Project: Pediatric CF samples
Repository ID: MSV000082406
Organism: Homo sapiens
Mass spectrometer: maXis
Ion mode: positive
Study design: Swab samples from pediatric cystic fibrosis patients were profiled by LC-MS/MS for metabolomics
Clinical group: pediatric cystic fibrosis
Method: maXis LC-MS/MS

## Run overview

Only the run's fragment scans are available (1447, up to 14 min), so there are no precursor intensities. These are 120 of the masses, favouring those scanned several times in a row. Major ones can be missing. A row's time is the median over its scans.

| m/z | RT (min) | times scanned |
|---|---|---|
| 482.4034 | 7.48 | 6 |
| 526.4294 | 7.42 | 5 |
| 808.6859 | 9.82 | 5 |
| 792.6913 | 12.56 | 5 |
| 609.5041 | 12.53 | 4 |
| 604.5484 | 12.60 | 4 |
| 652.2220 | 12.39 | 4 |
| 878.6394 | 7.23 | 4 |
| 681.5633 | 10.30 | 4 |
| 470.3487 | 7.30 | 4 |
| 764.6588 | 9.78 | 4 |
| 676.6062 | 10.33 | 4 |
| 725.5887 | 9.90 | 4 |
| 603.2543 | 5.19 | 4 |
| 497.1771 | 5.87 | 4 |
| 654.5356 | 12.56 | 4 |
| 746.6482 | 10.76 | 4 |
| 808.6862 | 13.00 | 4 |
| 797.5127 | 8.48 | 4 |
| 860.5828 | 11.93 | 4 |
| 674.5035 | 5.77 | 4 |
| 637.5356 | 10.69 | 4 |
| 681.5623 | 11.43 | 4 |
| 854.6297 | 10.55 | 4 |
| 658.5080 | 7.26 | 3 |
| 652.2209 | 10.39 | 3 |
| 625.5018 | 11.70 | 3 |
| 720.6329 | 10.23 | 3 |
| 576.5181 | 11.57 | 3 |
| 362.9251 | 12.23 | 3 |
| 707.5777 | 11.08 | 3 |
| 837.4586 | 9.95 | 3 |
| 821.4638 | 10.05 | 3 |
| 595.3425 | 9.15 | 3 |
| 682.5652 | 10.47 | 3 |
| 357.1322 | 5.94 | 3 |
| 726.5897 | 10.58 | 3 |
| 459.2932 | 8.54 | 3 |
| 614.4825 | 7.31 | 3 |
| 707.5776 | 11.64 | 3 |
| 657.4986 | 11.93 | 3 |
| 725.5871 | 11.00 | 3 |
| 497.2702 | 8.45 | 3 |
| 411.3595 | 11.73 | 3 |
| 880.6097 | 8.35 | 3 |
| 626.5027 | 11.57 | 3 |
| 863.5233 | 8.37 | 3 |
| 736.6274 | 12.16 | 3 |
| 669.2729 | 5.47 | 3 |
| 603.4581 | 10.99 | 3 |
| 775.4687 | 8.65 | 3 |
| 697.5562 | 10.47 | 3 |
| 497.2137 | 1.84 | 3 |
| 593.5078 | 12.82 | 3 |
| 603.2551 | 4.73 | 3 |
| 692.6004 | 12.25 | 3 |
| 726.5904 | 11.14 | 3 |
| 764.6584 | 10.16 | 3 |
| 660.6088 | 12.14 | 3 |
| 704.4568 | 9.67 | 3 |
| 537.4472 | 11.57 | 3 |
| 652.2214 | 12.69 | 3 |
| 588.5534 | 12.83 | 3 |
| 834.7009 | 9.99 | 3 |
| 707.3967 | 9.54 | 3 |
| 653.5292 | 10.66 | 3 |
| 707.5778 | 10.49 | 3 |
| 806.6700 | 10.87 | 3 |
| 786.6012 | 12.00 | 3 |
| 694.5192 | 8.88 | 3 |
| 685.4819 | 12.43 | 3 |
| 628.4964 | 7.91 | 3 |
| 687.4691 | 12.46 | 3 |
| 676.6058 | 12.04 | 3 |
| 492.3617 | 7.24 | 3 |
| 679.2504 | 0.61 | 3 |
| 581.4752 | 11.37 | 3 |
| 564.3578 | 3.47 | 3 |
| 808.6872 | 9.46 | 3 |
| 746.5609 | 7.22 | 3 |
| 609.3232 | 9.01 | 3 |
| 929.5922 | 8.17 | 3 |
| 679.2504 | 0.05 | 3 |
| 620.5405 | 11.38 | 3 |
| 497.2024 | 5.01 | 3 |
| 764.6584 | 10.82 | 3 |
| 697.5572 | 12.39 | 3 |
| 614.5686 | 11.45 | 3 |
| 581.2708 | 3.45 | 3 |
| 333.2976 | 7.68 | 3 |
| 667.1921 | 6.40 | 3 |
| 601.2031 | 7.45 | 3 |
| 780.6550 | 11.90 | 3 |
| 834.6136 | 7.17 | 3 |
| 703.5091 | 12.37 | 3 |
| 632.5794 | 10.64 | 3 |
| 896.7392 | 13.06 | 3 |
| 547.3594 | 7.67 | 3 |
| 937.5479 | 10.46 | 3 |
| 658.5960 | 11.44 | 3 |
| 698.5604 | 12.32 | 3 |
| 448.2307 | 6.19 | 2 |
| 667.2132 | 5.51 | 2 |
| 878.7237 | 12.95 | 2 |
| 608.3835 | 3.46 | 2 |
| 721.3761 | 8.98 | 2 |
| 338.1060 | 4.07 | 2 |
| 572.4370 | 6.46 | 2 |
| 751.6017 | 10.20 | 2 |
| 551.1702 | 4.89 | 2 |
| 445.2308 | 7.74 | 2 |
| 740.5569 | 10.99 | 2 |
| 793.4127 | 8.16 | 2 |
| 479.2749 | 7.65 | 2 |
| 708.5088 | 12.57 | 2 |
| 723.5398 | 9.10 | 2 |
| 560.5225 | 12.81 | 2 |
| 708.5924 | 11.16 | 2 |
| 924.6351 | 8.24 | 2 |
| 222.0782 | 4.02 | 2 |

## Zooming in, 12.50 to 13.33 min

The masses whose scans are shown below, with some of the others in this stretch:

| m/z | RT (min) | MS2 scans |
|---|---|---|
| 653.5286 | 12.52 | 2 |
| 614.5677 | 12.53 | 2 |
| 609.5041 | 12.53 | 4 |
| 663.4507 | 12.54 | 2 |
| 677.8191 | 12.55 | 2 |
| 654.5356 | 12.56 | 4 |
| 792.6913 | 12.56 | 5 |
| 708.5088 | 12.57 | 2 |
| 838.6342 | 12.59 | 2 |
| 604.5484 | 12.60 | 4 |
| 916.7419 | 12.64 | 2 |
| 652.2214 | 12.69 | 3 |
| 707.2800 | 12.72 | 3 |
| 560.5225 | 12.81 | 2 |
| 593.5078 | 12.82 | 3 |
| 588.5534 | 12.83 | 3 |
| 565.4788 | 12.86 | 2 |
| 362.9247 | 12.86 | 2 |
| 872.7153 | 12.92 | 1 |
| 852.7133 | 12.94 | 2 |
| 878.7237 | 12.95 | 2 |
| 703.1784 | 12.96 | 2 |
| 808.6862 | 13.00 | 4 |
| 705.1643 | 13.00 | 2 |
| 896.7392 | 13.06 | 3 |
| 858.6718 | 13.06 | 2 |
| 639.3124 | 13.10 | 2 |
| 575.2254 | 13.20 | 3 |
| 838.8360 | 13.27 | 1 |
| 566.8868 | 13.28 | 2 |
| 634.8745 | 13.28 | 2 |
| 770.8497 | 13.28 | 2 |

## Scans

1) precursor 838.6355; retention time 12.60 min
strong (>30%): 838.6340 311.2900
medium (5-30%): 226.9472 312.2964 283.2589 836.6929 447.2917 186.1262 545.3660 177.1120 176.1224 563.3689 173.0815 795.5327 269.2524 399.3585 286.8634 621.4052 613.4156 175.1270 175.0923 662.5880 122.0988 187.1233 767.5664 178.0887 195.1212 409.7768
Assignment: Best ion formula, uncertain: C46H89NNaO10+. Another ion of the same compound would help confirm this.

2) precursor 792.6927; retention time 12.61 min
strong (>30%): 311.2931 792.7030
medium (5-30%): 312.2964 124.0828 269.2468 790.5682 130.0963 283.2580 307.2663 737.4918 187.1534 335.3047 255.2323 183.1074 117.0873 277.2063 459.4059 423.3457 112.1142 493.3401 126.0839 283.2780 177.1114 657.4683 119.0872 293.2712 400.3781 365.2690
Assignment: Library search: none. No confident formula. By mass alone: 130.0963 C5H12N3O+.

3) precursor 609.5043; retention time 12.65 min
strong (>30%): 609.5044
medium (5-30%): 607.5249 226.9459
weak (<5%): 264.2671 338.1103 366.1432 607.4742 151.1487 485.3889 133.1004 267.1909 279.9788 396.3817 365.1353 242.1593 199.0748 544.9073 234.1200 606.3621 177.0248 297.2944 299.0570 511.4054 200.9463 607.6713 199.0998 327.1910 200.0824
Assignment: Best ion formula, uncertain: C37H69O6+. A better scan would help confirm this.

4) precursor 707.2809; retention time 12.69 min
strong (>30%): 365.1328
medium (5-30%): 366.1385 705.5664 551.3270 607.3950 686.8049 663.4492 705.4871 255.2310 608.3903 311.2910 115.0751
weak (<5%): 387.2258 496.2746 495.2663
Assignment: Best ion formula, uncertain: C40H44NaO10+. (p = 0.60).
Peak formulas, by exact mass:
- 365.1328: C29H17+
- 255.2310: C16H31O2+
- 115.0751: C6H11O2+

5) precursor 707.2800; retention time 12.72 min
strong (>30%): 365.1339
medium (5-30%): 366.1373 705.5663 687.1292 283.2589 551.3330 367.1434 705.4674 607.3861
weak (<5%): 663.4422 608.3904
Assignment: Best ion formula, uncertain: C40H44NaO10+. (p = 0.60).
Peak formulas, by exact mass:
- 365.1339: C20H22NaO5+

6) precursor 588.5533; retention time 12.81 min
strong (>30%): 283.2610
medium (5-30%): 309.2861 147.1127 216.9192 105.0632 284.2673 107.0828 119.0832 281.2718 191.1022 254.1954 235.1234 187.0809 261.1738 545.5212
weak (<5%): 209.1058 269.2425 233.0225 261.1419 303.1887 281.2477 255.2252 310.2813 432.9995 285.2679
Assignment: C35H74NO5+; most likely C35H70O5 as [M+NH4]+. No structure assigned. A better scan would help confirm this. (p = 0.83).
Chance of each structure for C35H70O5 [M+NH4]+:
- 2-[2-(2-tridecoxyethoxy)ethoxy]ethyl hexadecanoate, CCCCCCCCCCCCCCCC(=O)OCCOCCOCCOCCCCCCCCCCCCC, p=0.42
- none of these, p=0.58
Peak formulas, by exact mass:
- 283.2610: C18H35O2+
- 281.2477: C18H33O2+

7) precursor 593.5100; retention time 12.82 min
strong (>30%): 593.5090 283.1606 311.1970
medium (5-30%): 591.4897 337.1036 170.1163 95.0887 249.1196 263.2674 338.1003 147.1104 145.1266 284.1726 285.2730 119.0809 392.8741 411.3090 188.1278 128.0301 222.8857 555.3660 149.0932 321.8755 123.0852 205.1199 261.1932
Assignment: Appears at about the same time as scan 6, and together they fit one molecule, C35H70O5, as [M+NH4]+ there and [M+Na]+ here. The ion is then C35H70NaO5+.

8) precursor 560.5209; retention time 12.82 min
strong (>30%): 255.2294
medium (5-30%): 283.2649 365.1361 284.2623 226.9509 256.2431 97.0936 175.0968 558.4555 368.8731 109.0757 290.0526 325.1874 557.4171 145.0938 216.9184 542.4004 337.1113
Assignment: Best ion formula, uncertain: C33H70NO5+. A better scan would help confirm this.

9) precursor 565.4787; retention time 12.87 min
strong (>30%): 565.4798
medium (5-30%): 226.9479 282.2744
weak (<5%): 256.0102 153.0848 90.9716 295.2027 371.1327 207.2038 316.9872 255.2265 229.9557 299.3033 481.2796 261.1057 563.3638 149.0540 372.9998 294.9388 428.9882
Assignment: Best ion formula, uncertain: C33H66NaO5+. Another ion of the same compound would help confirm this.

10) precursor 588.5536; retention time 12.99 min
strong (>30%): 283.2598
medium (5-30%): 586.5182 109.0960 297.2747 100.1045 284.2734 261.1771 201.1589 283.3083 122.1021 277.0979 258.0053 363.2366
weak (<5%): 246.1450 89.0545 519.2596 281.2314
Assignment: Best ion formula, uncertain: C35H74NO5+. A better scan would help confirm this. Some main peaks are unassigned, so the spectrum may be mixed.

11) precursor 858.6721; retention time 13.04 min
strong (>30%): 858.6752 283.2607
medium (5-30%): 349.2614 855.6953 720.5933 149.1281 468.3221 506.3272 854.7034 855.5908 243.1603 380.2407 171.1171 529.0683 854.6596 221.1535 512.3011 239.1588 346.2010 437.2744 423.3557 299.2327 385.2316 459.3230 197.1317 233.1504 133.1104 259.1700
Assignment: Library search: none. No confident formula. By mass alone: 171.1171 C13H15+, 149.1281 C6H17N2O2+.

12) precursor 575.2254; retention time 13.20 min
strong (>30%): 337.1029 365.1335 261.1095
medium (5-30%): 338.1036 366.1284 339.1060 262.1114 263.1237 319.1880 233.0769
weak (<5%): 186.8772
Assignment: Best ion formula, uncertain: C31H36NaO9+. (p = 0.60).
Peak formulas, by exact mass:
- 365.1335: C20H22NaO5+
- 337.1029: C18H18NaO5+
- 263.1237: C13H20NaO4+
- 261.1095: C13H18NaO4+
- 233.0769: C11H14NaO4+

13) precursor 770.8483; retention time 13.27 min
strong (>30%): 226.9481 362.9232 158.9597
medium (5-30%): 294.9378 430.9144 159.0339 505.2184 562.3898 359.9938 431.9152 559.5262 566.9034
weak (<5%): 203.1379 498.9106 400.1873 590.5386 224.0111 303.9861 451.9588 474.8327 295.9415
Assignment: Likely salt cluster ion. (p = 0.90)

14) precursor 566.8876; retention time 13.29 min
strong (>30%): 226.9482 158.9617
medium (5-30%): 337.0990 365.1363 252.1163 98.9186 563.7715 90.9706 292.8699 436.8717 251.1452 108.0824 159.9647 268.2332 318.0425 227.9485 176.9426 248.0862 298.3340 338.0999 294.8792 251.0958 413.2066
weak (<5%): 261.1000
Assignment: Likely salt cluster ion. (p = 0.86)

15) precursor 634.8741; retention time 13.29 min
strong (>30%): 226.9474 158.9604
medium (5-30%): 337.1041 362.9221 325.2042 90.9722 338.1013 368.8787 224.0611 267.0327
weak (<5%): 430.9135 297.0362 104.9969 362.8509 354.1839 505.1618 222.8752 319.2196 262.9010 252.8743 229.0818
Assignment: Likely salt cluster ion. A better scan would help confirm this. (p = 0.78)

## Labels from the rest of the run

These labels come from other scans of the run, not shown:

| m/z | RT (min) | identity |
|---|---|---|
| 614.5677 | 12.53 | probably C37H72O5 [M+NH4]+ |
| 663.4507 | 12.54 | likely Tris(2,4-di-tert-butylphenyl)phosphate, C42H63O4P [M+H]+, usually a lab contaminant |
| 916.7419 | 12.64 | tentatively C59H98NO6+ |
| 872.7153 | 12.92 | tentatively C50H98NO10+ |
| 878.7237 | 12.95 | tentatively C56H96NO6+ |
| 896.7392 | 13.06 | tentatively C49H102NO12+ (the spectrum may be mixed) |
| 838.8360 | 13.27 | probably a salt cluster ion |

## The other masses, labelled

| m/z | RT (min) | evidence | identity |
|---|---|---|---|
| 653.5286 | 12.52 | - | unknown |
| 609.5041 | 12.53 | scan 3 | tentatively C37H69O6+ |
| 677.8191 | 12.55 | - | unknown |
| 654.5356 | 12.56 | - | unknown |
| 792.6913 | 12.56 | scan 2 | unknown |
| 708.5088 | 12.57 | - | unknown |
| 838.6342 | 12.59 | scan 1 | tentatively C46H89NNaO10+ |
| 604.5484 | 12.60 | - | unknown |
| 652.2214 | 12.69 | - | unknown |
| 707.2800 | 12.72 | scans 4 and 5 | tentatively C40H44NaO10+ |
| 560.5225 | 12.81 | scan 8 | tentatively C33H70NO5+ |
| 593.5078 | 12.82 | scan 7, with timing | probably [M+Na]+ of the molecule that gives 588.5534 (C35H70O5) |
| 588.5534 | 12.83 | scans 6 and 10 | probably C35H70O5 [M+NH4]+ |
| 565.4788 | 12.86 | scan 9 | tentatively C33H66NaO5+ |
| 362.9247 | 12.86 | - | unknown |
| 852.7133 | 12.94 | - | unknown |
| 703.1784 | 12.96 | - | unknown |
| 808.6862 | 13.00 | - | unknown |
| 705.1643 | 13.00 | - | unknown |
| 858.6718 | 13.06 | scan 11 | unknown |
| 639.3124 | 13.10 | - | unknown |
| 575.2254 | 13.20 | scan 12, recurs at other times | tentatively C31H36NaO9+ (perhaps background, or a peak's tail) |
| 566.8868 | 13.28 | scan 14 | probably a salt cluster ion |
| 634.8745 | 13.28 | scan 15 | probably a salt cluster ion |
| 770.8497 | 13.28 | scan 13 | probably a salt cluster ion |

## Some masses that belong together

- At 12.83 min, 2 masses probably come from one molecule, C35H70O5: 588.5534 [M+NH4]+ and 593.5078 [M+Na]+.